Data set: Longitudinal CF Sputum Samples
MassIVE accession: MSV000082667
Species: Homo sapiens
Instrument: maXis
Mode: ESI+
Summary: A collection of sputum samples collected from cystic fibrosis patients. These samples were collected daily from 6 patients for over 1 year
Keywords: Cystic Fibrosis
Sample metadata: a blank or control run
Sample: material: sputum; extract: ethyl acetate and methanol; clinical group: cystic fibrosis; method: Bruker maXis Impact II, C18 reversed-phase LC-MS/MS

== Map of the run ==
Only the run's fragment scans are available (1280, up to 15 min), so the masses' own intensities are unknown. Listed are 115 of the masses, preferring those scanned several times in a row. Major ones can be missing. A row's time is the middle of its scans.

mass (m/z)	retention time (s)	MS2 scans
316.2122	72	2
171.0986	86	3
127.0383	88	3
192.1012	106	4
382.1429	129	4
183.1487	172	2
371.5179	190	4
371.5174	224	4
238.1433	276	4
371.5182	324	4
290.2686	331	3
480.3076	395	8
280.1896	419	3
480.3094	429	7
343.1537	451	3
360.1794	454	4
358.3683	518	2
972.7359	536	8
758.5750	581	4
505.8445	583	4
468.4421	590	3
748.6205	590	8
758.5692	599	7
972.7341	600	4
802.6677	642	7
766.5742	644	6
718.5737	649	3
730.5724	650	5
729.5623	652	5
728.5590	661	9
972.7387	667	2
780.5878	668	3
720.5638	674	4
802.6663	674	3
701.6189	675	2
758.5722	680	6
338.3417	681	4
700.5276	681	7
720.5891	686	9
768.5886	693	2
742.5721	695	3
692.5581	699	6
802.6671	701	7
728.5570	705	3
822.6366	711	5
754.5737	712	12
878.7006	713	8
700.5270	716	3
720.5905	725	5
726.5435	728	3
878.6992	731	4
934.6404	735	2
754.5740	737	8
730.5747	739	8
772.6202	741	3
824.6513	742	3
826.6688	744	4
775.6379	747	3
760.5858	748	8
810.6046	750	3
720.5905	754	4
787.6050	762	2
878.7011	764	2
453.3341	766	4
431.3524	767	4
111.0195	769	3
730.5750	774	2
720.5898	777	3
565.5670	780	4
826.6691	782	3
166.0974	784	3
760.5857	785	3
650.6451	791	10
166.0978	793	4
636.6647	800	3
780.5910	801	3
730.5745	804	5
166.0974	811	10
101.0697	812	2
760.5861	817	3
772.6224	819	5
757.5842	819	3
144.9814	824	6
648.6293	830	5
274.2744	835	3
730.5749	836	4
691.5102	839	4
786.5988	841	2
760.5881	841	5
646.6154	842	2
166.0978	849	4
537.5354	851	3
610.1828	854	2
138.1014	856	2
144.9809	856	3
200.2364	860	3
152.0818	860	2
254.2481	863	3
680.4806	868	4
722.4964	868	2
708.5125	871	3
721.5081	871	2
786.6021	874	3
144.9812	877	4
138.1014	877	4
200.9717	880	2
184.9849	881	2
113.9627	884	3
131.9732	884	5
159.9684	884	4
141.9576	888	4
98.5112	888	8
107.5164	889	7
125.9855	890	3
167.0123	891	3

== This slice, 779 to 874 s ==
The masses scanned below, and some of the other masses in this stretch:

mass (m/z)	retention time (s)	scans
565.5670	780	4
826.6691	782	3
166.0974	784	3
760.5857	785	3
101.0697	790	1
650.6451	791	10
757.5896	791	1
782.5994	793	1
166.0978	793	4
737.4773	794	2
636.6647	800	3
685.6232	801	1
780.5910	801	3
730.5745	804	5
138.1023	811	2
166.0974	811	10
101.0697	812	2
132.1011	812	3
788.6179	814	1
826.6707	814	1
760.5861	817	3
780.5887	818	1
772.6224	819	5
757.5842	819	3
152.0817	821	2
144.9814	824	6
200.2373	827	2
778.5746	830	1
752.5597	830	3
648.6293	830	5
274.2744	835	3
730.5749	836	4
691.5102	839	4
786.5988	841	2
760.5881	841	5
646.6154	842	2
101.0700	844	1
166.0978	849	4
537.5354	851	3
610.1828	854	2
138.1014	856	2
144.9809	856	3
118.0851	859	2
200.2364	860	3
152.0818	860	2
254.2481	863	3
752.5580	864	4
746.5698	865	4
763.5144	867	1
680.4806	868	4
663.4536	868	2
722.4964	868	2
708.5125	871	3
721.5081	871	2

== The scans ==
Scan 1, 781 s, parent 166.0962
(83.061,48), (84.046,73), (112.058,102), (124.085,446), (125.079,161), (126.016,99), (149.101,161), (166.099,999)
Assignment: Mass differences fit C2H2O to 124.085. Formula: undetermined. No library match.

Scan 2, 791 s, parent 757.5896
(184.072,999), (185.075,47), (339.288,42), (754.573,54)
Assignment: Tentatively the lipid SM 37:3;O3 (C42H81N2O7P, [M+H]+).
Fragment ions:
  339.288: C21H39O3+

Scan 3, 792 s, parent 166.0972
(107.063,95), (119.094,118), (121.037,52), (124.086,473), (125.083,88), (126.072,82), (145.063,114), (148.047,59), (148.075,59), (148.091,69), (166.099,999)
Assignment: Mass differences fit C2H2O to 124.086. Tentative formulas, best first: C8H12N3O+, score 0.42. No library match.

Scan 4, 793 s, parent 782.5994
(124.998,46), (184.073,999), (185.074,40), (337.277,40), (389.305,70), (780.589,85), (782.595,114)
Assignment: Tentative composition C45H85NO7P+.
Fragment ions:
  124.998: C2H6O4P+
  389.305: C25H41O3+

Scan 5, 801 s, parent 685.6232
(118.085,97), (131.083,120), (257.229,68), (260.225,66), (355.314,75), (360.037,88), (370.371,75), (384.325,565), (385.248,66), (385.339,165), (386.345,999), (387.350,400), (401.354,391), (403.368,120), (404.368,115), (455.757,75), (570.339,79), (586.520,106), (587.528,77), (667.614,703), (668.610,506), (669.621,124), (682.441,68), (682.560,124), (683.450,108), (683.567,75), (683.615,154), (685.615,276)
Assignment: Tentative composition C44H81N2O3+.
Fragment ions:
  118.085: C5H12NO2+
  384.325: C26H42NO+
  385.339: C22H45N2O3+
  401.354: C26H45N2O+
  403.368: C26H47N2O+
  586.520: C38H68NO3+ (C6H13N lost)
  587.528: C41H67N2+
  667.614: C44H79N2O2+ (H2O lost)
  685.615: precursor
Ranked candidates for C44H80N2O3 [M+H]+:
  0.19 CCCCCCCCCCCCCCCCCC(=O)NCc1cccc(CNC(=O)CCCCCCCCCCC(O)CCCCCC)c1
  0.81 not listed

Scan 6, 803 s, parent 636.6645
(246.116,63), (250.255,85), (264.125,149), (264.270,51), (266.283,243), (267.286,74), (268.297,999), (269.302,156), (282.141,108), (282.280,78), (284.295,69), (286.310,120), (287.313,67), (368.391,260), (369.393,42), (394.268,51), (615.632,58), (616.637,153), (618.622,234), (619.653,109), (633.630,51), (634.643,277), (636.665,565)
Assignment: Likely formula C42H85NO2 ([M+H]+, ion C42H86NO2+).

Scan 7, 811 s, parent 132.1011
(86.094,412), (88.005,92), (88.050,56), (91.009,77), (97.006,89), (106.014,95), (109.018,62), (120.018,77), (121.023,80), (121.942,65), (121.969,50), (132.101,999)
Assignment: Tentative composition C6H14NO2+.

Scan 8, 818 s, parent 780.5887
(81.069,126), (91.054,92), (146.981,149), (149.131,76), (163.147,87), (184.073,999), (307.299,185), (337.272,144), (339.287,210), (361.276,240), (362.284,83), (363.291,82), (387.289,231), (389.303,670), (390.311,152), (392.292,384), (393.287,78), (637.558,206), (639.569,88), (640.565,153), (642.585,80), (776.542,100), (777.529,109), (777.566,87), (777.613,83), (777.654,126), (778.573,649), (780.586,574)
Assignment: Tentative composition C45H83NO7P+.
Fragment ions:
  81.069: C6H9+
  91.054: C7H7+
  149.131: C11H17+
  163.147: C12H19+
  307.299: C21H39O+
  337.272: C21H37O3+
  339.287: C21H39O3+
  387.289: C25H39O3+
  389.303: C25H41O3+
  390.311: C21H45NO3P+
  637.558: C43H73O3+
  639.569: C43H75O3+ (C2H8NO4P lost)
  640.565: C42H74NO3+ (C3H9O4P lost)
  780.586: precursor

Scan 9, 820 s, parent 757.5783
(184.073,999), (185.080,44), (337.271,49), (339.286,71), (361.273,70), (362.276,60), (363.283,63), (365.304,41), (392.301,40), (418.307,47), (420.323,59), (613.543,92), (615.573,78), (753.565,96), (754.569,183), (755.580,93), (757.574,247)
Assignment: Tentatively the lipid SM 37:3;O3 (C42H81N2O7P, [M+H]+).
Fragment ions:
  185.080: C9H13O4+
  339.286: C21H39O3+
  418.307: C22H45NO4P+
  420.323: C22H47NO4P+

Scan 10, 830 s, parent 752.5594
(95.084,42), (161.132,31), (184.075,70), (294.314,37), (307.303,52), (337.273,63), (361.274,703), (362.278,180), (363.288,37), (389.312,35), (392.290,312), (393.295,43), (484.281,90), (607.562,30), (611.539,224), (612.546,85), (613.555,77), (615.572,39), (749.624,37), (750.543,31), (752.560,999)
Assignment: Tentative composition C41H80NNaO7P+. This ion alone may not settle the call.
Fragment ions:
  161.132: C12H17+
  294.314: C20H40N+
  361.274: C23H37O3+
  484.281: C23H44NNaO6P+
  611.539: C39H72NaO3+ (C2H8NO4P lost)
  613.555: C39H74NaO3+ (C2H6NO4P lost)
  615.572: C39H76NaO3+ (C2H4NO4P lost)
  752.560: precursor

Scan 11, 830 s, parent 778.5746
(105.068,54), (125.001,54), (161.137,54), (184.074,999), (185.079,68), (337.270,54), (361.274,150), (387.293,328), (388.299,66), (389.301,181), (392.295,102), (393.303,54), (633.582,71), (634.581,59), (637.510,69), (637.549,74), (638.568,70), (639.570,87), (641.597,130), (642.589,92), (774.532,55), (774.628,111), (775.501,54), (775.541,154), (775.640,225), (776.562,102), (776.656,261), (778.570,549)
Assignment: Tentative composition C45H81NO7P+.
Fragment ions:
  105.068: C8H9+
  125.001: C2H6O4P+
  337.270: C21H37O3+
  361.274: C23H37O3+
  389.301: C25H41O3+
  633.582: C41H77O4+ (C4H4NO3P lost)
  639.570: C43H75O3+ (C2H6NO4P lost)
  778.570: precursor

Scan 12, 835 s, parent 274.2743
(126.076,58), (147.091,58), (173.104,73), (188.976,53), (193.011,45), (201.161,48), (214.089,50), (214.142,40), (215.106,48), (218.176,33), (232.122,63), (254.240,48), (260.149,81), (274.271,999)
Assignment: Tentative composition C16H36NO2+. This scan alone may not settle the call.

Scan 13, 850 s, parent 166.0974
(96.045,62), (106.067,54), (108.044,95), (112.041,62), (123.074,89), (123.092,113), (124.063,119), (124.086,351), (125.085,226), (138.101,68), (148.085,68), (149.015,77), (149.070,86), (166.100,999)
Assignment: Mass differences fit NH3 to 149.070, C2H2O to 124.086, HNCO to 123.092. Formula: undetermined. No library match.

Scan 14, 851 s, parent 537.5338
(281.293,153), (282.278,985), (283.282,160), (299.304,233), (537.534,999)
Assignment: Tentatively N-[2-(hexadecanoylamino)ethyl]hexadecanamide, CCCCCCCCCCCCCCCC(=O)NCCNC(=O)CCCCCCCCCCCCCCC or a related isomer (C34H68N2O2, [M+H]+).
Fragment ions:
  281.293: C18H37N2+
  282.278: C18H36NO+
  299.304: C18H39N2O+
  537.534: precursor
Ranked candidates for C34H68N2O2 [M+H]+:
  0.40 N-[2-(hexadecanoylamino)ethyl]hexadecanamide, CCCCCCCCCCCCCCCC(=O)NCCNC(=O)CCCCCCCCCCCCCCC
  0.60 not listed

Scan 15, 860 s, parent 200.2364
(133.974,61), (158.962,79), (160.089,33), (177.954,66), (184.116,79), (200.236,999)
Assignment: Tentative composition C13H30N+.

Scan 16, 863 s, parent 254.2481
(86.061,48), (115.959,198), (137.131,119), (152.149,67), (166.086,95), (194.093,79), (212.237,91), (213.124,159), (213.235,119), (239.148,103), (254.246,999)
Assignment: Mass differences fit C2H2O to 212.237. Formula: undetermined. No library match.

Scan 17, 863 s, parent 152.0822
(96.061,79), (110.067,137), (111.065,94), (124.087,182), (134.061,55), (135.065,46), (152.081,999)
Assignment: Tentative composition C7H10N3O+. This scan alone may not settle the call.

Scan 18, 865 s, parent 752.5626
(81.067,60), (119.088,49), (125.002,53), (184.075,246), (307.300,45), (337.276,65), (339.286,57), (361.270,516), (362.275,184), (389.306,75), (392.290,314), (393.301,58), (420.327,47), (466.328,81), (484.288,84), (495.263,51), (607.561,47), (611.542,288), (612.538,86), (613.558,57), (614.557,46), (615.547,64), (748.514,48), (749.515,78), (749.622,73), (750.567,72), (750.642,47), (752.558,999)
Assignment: Tentative composition C43H79NO7P+.
Fragment ions:
  307.300: C21H39O+
  339.286: C21H39O3+
  361.270: C23H37O3+
  389.306: C25H41O3+
  392.290: C20H43NO4P+
  466.328: C23H49NO6P+
  611.542: C41H71O3+ (C2H8NO4P lost)
  613.558: C41H73O3+ (C2H6NO4P lost)
  615.547: C37H76O4P+ (C6H3NO3 lost)
  752.558: precursor

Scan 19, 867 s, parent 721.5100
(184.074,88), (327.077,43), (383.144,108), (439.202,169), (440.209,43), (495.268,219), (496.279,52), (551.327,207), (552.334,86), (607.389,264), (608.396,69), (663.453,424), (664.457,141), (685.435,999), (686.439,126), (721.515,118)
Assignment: Tentative composition C44H70N2O4P+. This ion alone may not settle the call.
Fragment ions:
  439.202: C26H32O4P+
  495.268: C30H40O4P+
  551.327: C34H48O4P+ (C10H22N2 lost)
  607.389: C38H56O4P+ (C6H14N2 lost)
  663.453: C42H64O4P+ (C2H6N2 lost)

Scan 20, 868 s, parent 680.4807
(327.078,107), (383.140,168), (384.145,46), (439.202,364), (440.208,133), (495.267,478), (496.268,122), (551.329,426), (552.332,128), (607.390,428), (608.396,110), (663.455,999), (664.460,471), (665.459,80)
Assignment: Likely Tris(2,4-di-tert-butylphenyl)phosphate, CC(C)(C)c1ccc(OP(=O)(Oc2ccc(C(C)(C)C)cc2C(C)(C)C)Oc2ccc(C(C)(C)C)cc2C(C)(C)C)c(C(C)(C)C)c1 or a close isomer (C42H63O4P, [M+NH4]+). Likely class: Organic phosphoric acids and derivatives.
Fragment ions:
  383.140: C22H24O4P+
  439.202: C26H32O4P+
  495.267: C30H40O4P+ (C12H27N lost)
  551.329: C34H48O4P+ (C8H19N lost)
  607.390: C38H56O4P+ (C4H11N lost)
  663.455: C42H64O4P+ (NH3 lost)
Ranked candidates for C42H63O4P [M+NH4]+:
  0.39 Tris(2,4-di-tert-butylphenyl)phosphate, CC(C)(C)c1ccc(OP(=O)(Oc2ccc(C(C)(C)C)cc2C(C)(C)C)Oc2ccc(C(C)(C)C)cc2C(C)(C)C)c(C(C)(C)C)c1
  0.61 not listed

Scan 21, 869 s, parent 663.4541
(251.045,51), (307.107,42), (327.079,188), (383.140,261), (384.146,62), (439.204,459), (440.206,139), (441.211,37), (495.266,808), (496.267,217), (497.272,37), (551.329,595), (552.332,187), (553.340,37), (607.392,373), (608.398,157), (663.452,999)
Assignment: Appears at about the same time as scan 20, and the two masses fit one molecule, C42H63O4P, as [M+NH4]+ there and [M+H]+ here. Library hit: Tris(2,4-di-tert-butylphenyl)phosphate; C42H63O4P; [M+H]+; CC(C)(C)c1ccc(OP(=O)(Oc2ccc(C(C)(C)C)cc2C(C)(C)C)Oc2ccc(C(C)(C)C)cc2C(C)(C)C)c(C(C)(C)C)c1. Isomers are not excluded.
Fragment ions:
  383.140: C22H24O4P+
  439.204: C26H32O4P+
  495.266: C30H40O4P+ (C12H24 lost)
  551.329: C34H48O4P+ (C8H16 lost)
  553.340: C34H50O4P+ (C8H14 lost)
  607.392: C38H56O4P+ (C4H8 lost)
  663.452: precursor

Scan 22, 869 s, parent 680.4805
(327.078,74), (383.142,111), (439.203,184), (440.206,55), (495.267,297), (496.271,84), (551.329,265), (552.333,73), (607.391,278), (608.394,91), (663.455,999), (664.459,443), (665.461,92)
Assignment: Likely Tris(2,4-di-tert-butylphenyl)phosphate, CC(C)(C)c1ccc(OP(=O)(Oc2ccc(C(C)(C)C)cc2C(C)(C)C)Oc2ccc(C(C)(C)C)cc2C(C)(C)C)c(C(C)(C)C)c1 or a close isomer (C42H63O4P, [M+NH4]+).
Fragment ions:
  383.142: C22H24O4P+
  439.203: C26H32O4P+
  495.267: C30H40O4P+ (C12H27N lost)
  551.329: C34H48O4P+ (C8H19N lost)
  607.391: C38H56O4P+ (C4H11N lost)
  663.455: C42H64O4P+ (NH3 lost)
Ranked candidates for C42H63O4P [M+NH4]+:
  0.39 Tris(2,4-di-tert-butylphenyl)phosphate, CC(C)(C)c1ccc(OP(=O)(Oc2ccc(C(C)(C)C)cc2C(C)(C)C)Oc2ccc(C(C)(C)C)cc2C(C)(C)C)c(C(C)(C)C)c1
  0.61 not listed

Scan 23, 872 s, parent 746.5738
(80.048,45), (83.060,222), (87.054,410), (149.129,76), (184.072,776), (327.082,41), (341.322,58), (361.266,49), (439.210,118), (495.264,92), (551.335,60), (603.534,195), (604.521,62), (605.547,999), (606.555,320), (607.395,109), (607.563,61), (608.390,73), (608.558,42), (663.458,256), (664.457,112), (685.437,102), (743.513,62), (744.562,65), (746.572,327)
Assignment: Tentative composition C41H81NO8P+. Likely class: Glycerophospholipids.
Fragment ions:
  80.048: C5H6N+
  341.322: C25H41+
  603.534: C39H71O4+
  605.547: C39H73O4+ (C2H8NO4P lost)
  606.555: C35H77NO4P+ (C6H4O4 lost)
  607.563: C39H75O4+ (C2H6NO4P lost)
  608.558: C38H74NO4+ (C3H7O4P lost)
  746.572: precursor

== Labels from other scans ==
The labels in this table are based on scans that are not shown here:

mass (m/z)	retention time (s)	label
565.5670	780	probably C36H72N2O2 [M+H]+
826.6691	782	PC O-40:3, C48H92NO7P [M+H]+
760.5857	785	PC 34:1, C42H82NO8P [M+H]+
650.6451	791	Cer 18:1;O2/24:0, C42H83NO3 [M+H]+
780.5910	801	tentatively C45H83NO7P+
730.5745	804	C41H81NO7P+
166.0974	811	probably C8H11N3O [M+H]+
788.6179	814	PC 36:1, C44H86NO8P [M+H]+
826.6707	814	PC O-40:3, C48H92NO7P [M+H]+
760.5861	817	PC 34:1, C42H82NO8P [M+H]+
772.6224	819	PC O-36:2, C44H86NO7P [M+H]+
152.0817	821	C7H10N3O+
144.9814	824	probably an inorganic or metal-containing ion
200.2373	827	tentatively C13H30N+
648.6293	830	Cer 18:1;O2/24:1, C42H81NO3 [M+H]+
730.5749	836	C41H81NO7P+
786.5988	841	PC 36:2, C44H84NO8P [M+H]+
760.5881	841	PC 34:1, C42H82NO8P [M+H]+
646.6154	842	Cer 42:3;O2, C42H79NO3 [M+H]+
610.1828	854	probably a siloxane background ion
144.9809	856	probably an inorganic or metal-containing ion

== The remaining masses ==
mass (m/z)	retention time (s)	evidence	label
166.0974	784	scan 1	not assigned
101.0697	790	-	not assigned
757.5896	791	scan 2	tentatively SM 37:3;O3, C42H81N2O7P [M+H]+
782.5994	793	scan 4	tentatively C45H85NO7P+
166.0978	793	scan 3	not assigned
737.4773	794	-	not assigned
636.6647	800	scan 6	probably C42H85NO2 [M+H]+
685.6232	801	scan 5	tentatively C44H81N2O3+
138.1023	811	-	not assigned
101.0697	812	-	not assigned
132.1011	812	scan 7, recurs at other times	tentatively C6H14NO2+ (perhaps background, or a peak's tail)
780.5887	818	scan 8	tentatively C45H83NO7P+
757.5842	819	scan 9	tentatively SM 37:3;O3, C42H81N2O7P [M+H]+
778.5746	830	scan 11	tentatively C45H81NO7P+
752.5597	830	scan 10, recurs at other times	tentatively C41H80NNaO7P+ (perhaps background, or a peak's tail)
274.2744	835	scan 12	tentatively C16H36NO2+
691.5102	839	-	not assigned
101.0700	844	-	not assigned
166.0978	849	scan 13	not assigned
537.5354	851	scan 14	tentatively N-[2-(hexadecanoylamino)ethyl]hexadecanamide or an isomer, C34H68N2O2 [M+H]+, usually a lab contaminant
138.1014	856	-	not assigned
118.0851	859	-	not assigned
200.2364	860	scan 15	tentatively C13H30N+
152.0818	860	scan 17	tentatively C7H10N3O+
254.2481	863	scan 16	not assigned
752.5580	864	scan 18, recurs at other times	tentatively C43H79NO7P+ (perhaps background, or a peak's tail)
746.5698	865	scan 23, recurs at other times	tentatively C41H81NO8P+ (perhaps background, or a peak's tail)
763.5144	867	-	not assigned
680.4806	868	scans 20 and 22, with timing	probably [M+NH4]+ of the molecule that gives 663.4536 (putatively Tris(2,4-di-tert-butylphenyl)phosphate), usually a lab contaminant
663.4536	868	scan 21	putatively Tris(2,4-di-tert-butylphenyl)phosphate, C42H63O4P [M+H]+, usually a lab contaminant
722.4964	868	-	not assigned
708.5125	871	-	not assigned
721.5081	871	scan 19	tentatively C44H70N2O4P+

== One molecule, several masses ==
- At 868 s, 2 masses probably come from one molecule, putatively Tris(2,4-di-tert-butylphenyl)phosphate (C42H63O4P), usually a lab contaminant: 663.4536 [M+H]+ and 680.4806 [M+NH4]+.